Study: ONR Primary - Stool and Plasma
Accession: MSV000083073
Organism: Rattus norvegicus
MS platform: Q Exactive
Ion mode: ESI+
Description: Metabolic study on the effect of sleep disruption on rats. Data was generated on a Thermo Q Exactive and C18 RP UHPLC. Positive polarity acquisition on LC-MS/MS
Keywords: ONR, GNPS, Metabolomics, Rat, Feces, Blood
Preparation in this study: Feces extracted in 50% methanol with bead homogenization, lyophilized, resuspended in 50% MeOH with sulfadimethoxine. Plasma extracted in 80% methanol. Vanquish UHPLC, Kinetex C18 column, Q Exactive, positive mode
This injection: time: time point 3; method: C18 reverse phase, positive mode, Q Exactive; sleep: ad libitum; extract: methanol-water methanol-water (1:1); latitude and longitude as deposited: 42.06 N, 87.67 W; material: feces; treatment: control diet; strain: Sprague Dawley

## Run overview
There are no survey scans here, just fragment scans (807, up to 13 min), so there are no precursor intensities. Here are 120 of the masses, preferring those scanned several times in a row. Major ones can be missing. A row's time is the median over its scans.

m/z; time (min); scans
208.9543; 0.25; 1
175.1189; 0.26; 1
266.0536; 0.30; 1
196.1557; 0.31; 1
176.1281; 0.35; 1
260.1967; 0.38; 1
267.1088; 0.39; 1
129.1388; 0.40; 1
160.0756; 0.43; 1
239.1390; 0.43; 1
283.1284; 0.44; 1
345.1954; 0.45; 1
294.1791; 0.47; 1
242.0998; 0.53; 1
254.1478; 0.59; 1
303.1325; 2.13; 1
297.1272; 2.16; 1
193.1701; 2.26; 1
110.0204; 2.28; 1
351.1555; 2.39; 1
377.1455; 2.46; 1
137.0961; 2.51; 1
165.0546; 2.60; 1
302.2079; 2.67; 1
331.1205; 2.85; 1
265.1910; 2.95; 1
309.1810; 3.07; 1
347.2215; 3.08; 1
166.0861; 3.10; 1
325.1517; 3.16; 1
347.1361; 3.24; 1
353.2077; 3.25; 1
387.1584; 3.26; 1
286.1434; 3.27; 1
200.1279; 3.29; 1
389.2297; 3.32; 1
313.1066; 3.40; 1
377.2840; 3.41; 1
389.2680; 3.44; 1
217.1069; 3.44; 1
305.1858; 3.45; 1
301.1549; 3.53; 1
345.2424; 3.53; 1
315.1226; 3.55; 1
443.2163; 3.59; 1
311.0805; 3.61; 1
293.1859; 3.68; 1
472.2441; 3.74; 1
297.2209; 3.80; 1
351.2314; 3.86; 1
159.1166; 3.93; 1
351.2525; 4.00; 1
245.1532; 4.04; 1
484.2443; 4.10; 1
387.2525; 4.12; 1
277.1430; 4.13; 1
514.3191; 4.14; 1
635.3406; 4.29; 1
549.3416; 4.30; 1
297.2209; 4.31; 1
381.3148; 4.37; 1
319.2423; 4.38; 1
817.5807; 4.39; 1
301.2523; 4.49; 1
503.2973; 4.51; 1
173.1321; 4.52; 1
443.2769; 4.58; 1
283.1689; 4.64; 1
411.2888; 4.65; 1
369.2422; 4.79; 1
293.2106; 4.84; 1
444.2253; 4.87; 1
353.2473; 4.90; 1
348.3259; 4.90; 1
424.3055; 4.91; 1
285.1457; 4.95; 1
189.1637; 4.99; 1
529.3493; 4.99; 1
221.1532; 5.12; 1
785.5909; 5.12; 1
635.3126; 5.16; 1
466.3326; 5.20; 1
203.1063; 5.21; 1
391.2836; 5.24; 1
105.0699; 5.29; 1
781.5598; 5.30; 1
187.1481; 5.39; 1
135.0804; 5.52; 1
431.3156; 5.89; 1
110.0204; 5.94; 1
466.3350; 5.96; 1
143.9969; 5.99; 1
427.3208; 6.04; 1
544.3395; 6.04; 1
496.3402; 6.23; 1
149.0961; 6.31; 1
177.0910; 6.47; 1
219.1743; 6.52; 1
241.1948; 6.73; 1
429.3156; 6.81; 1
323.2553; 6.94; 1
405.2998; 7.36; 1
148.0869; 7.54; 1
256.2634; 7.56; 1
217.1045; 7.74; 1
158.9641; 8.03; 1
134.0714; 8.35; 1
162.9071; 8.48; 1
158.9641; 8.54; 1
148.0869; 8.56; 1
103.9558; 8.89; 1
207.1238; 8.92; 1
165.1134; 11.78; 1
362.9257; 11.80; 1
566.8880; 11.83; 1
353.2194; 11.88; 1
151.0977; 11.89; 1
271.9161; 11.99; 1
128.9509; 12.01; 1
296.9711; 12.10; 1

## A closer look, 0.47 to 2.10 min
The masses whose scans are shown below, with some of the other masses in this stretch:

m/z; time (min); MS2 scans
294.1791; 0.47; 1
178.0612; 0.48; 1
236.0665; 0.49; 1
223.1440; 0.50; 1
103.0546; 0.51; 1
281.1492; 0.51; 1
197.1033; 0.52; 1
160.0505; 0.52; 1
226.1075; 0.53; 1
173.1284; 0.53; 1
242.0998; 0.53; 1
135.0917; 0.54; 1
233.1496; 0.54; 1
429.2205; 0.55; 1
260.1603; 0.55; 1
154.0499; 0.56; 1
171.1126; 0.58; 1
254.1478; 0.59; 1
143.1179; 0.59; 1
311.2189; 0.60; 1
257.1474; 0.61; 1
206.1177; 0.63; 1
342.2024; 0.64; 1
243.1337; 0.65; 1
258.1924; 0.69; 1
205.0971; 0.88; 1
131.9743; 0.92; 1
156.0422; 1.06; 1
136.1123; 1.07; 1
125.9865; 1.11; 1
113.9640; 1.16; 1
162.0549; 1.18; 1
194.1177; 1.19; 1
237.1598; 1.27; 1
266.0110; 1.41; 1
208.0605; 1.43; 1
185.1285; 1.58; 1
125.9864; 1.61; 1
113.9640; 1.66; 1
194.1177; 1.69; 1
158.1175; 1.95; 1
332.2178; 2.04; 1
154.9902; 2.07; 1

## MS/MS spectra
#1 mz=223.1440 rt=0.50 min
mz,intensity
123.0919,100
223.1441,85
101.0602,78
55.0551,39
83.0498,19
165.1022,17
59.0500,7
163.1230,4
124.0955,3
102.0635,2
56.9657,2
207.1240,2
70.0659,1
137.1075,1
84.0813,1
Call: Tentative composition C12H19N2O2+. Estimated probability 0.84.
Peak assignments:
223.1441 C12H19N2O2+ precursor
165.1022 C9H13N2O+
163.1230 C10H15N2+
123.0919 C7H11N2+
101.0602 C5H9O2+
83.0498 C5H7O+
59.0500 C3H7O+
55.0551 C4H7+

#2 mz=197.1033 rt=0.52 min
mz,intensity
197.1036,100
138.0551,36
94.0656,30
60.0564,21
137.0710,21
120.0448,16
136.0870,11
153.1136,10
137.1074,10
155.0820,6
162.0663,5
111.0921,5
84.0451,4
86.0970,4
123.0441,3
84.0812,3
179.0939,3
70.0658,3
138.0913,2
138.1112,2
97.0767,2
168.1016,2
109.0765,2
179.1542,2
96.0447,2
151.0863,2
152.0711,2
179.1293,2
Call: Tentative composition C8H13N4O2+. Estimated probability 0.75.
Peak assignments:
197.1036 C8H13N4O2+ precursor
179.0939 C8H11N4O+
162.0663 C8H8N3O+
155.0820 C7H11N2O2+
153.1136 C7H13N4+
138.0551 C7H8NO2+
137.0710 C7H9N2O+
136.0870 C7H10N3+
120.0448 C7H6NO+
111.0921 C6H11N2+
109.0765 C6H9N2+
97.0767 C5H9N2+
96.0447 C5H6NO+
94.0656 C6H8N+
86.0970 C5H12N+
84.0812 C5H10N+
84.0451 C4H6NO+
70.0658 C4H8N+

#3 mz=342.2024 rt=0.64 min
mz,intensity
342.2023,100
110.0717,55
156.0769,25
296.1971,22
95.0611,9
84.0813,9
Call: Likely formula C16H27N3O5 ([M+H]+, ion C16H28N3O5+). Estimated probability 0.88. Likely class: Carboxylic acids and derivatives.
Peak assignments:
342.2023 C16H28N3O5+ precursor
296.1971 C15H26N3O3+
156.0769 C6H10N3O2+
110.0717 C5H8N3+
95.0611 C5H7N2+
84.0813 C5H10N+
Candidates for C16H27N3O5 [M+H]+, with the chance of each:
O=C(CC(O)CCCCCCCO)NC(Cc1cnc[nH]1)C(=O)O (in silico) (16%)
something else (84%)

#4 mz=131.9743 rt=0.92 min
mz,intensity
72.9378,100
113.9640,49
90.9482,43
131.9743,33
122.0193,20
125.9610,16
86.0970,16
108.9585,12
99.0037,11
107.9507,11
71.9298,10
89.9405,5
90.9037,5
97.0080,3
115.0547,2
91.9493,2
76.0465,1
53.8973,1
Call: Reads as inorganic or metal-containing ion. Estimated probability 0.80.

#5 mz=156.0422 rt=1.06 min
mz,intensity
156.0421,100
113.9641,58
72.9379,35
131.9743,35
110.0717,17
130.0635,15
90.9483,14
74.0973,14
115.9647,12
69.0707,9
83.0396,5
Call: No confident match or formula.

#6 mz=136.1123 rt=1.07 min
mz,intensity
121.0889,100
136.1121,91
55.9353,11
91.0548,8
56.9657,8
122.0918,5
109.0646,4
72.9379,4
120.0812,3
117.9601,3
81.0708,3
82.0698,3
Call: Tentative composition C9H14N+. The call may need more than this one scan. Estimated probability 0.84.
Peak assignments:
136.1121 C9H14N+ precursor
121.0889 C8H11N+•
91.0548 C7H7+

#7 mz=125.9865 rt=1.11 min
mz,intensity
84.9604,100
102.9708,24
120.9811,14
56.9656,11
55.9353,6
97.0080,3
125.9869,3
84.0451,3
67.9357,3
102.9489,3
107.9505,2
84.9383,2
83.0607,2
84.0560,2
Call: Likely calcium adduct ion: CaC3H4NO2+. Estimated probability 0.65.

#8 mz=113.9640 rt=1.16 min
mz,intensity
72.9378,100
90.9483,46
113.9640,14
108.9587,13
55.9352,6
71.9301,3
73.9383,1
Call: Reads as inorganic or metal-containing ion. Estimated probability 0.80.

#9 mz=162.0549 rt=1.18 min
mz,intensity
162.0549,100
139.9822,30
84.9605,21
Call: Composition C9H8NO2+; not identified further. A better scan would help confirm this.

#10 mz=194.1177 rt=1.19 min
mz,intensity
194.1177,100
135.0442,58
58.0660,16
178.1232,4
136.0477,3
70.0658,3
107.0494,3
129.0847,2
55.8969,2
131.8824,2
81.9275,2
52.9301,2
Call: Tentatively (4-carboxyphenyl)methyl-trimethylazanium, C[N+](C)(C)Cc1ccc(C(=O)O)cc1 (C11H16NO2, [M]+). Estimated probability 0.56.
Peak assignments:
194.1177 C11H16NO2+ precursor
135.0442 C8H7O2+
107.0494 C7H7O+
70.0658 C4H8N+
58.0660 C3H8N+
Candidates for C11H16NO2 [M]+, with the chance of each:
(4-carboxyphenyl)methyl-trimethylazanium, C[N+](C)(C)Cc1ccc(C(=O)O)cc1 (56%)
(3-carboxyphenyl)methyl-trimethylazanium, C[N+](C)(C)Cc1cccc(C(=O)O)c1 (6%)
something else (38%)

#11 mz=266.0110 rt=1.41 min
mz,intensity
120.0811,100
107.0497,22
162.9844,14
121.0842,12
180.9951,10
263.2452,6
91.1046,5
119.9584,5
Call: Small ions: 107.0497 C7H7O+.

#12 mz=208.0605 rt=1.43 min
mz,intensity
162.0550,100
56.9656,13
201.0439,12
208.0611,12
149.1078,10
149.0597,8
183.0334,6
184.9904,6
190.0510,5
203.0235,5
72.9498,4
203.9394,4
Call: Likely formula C10H9NO4 ([M+H]+, ion C10H10NO4+). Estimated probability 0.89.
Peak assignments:
208.0611 C10H10NO4+ precursor
190.0510 C10H8NO3+
162.0550 C9H8NO2+
149.0597 C9H9O2+
Candidates for C10H9NO4 [M+H]+, with the chance of each:
JS-1, O=C(O)C1Cc2cc(O)c(O)cc2C=N1 (7%)
O=C1NC(C(=O)O)Cc2ccc(O)cc21 (6%)
2-(5,6-dihydroxy-1H-indol-3-yl)acetic acid, O=C(O)Cc1c[nH]c2cc(O)c(O)cc12 (3%)
something else (84%)

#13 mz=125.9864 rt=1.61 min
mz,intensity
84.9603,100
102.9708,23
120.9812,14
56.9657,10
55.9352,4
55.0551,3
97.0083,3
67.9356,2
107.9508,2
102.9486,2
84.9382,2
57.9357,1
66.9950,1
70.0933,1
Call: Likely calcium adduct ion: CaC3H4NO2+. Estimated probability 0.65.

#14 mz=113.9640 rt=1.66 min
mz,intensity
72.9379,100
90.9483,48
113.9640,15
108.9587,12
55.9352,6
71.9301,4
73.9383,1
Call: Reads as inorganic or metal-containing ion. Estimated probability 0.80.

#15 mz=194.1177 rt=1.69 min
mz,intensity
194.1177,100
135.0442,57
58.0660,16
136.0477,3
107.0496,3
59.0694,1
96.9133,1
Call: Tentatively (4-carboxyphenyl)methyl-trimethylazanium, C[N+](C)(C)Cc1ccc(C(=O)O)cc1 (C11H16NO2, [M]+). Estimated probability 0.58.
Peak assignments:
194.1177 C11H16NO2+ precursor
135.0442 C8H7O2+
107.0496 C7H7O+
58.0660 C3H8N+
Candidates for C11H16NO2 [M]+, with the chance of each:
(4-carboxyphenyl)methyl-trimethylazanium, C[N+](C)(C)Cc1ccc(C(=O)O)cc1 (58%)
(3-carboxyphenyl)methyl-trimethylazanium, C[N+](C)(C)Cc1cccc(C(=O)O)c1 (6%)
something else (36%)

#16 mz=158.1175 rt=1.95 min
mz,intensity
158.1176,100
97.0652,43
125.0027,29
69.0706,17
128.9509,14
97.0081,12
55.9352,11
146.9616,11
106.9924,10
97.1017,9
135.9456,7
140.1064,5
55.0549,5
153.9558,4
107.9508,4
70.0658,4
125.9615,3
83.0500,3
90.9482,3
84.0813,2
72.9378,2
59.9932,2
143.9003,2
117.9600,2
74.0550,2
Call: Likely formula C8H15NO2 ([M+H]+, ion C8H16NO2+).

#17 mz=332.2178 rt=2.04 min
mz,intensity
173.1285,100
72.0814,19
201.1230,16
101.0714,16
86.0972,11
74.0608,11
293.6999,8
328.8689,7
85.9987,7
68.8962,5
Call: Likely formula C15H29N3O5 ([M+H]+, ion C15H30N3O5+). Estimated probability 0.98.
Peak assignments:
201.1230 C9H17N2O3+
173.1285 C8H17N2O2+
101.0714 C4H9N2O+
86.0972 C5H12N+
74.0608 C3H8NO+
72.0814 C4H10N+
Candidates for C15H29N3O5 [M+H]+, with the chance of each:
Thr-Val-Leu, CC(C)CC(NC(=O)C(NC(=O)C(N)C(C)O)C(C)C)C(=O)O (21%)
Thr-Val-Ile, CCC(C)C(NC(=O)C(NC(=O)C(N)C(C)O)C(C)C)C(=O)O (9%)
something else (70%)

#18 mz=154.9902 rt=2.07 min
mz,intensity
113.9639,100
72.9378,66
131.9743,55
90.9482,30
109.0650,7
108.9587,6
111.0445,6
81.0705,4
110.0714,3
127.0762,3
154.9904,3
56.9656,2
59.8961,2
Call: Reads as inorganic or metal-containing ion. Estimated probability 0.80.

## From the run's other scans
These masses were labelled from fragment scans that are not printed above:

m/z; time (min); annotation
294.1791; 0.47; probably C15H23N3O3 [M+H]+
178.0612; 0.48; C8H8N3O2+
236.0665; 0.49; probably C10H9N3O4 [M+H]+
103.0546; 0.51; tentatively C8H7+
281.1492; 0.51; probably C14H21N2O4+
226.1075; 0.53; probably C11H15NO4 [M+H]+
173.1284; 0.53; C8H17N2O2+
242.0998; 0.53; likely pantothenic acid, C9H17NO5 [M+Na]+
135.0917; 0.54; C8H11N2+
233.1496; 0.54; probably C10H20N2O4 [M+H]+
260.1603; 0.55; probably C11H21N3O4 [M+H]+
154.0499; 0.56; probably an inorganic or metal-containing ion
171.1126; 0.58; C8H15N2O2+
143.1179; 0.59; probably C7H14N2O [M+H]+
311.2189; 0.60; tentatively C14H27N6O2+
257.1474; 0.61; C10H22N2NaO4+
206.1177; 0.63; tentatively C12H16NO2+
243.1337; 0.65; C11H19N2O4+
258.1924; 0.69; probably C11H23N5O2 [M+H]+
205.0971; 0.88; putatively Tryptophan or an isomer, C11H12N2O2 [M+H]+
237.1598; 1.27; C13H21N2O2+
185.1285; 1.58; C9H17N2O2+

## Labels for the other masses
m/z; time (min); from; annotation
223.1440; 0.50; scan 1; tentatively C12H19N2O2+
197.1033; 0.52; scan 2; tentatively C8H13N4O2+
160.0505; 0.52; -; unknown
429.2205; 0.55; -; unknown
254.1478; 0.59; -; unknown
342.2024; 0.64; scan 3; probably C16H27N3O5 [M+H]+
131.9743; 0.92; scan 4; probably an inorganic or metal-containing ion
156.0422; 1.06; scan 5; unknown
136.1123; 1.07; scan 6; tentatively C9H14N+
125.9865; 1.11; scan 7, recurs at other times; probably a calcium adduct ion (perhaps background, or a peak's tail)
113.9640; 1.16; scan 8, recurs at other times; probably an inorganic or metal-containing ion (perhaps background, or a peak's tail)
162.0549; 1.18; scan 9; probably C9H8NO2+
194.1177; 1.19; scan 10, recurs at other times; tentatively (4-carboxyphenyl)methyl-trimethylazanium, C11H16NO2 [M]+, usually a lab contaminant (perhaps background, or a peak's tail)
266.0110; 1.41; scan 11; unknown
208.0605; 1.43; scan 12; probably C10H9NO4 [M+H]+
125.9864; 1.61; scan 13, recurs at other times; probably a calcium adduct ion (perhaps background, or a peak's tail)
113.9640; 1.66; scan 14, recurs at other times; probably an inorganic or metal-containing ion (perhaps background, or a peak's tail)
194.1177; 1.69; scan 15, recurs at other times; tentatively (4-carboxyphenyl)methyl-trimethylazanium, C11H16NO2 [M]+, usually a lab contaminant (perhaps background, or a peak's tail)
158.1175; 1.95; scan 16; probably C8H15NO2 [M+H]+
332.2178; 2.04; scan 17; probably C15H29N3O5 [M+H]+
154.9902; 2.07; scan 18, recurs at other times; probably an inorganic or metal-containing ion (perhaps background, or a peak's tail)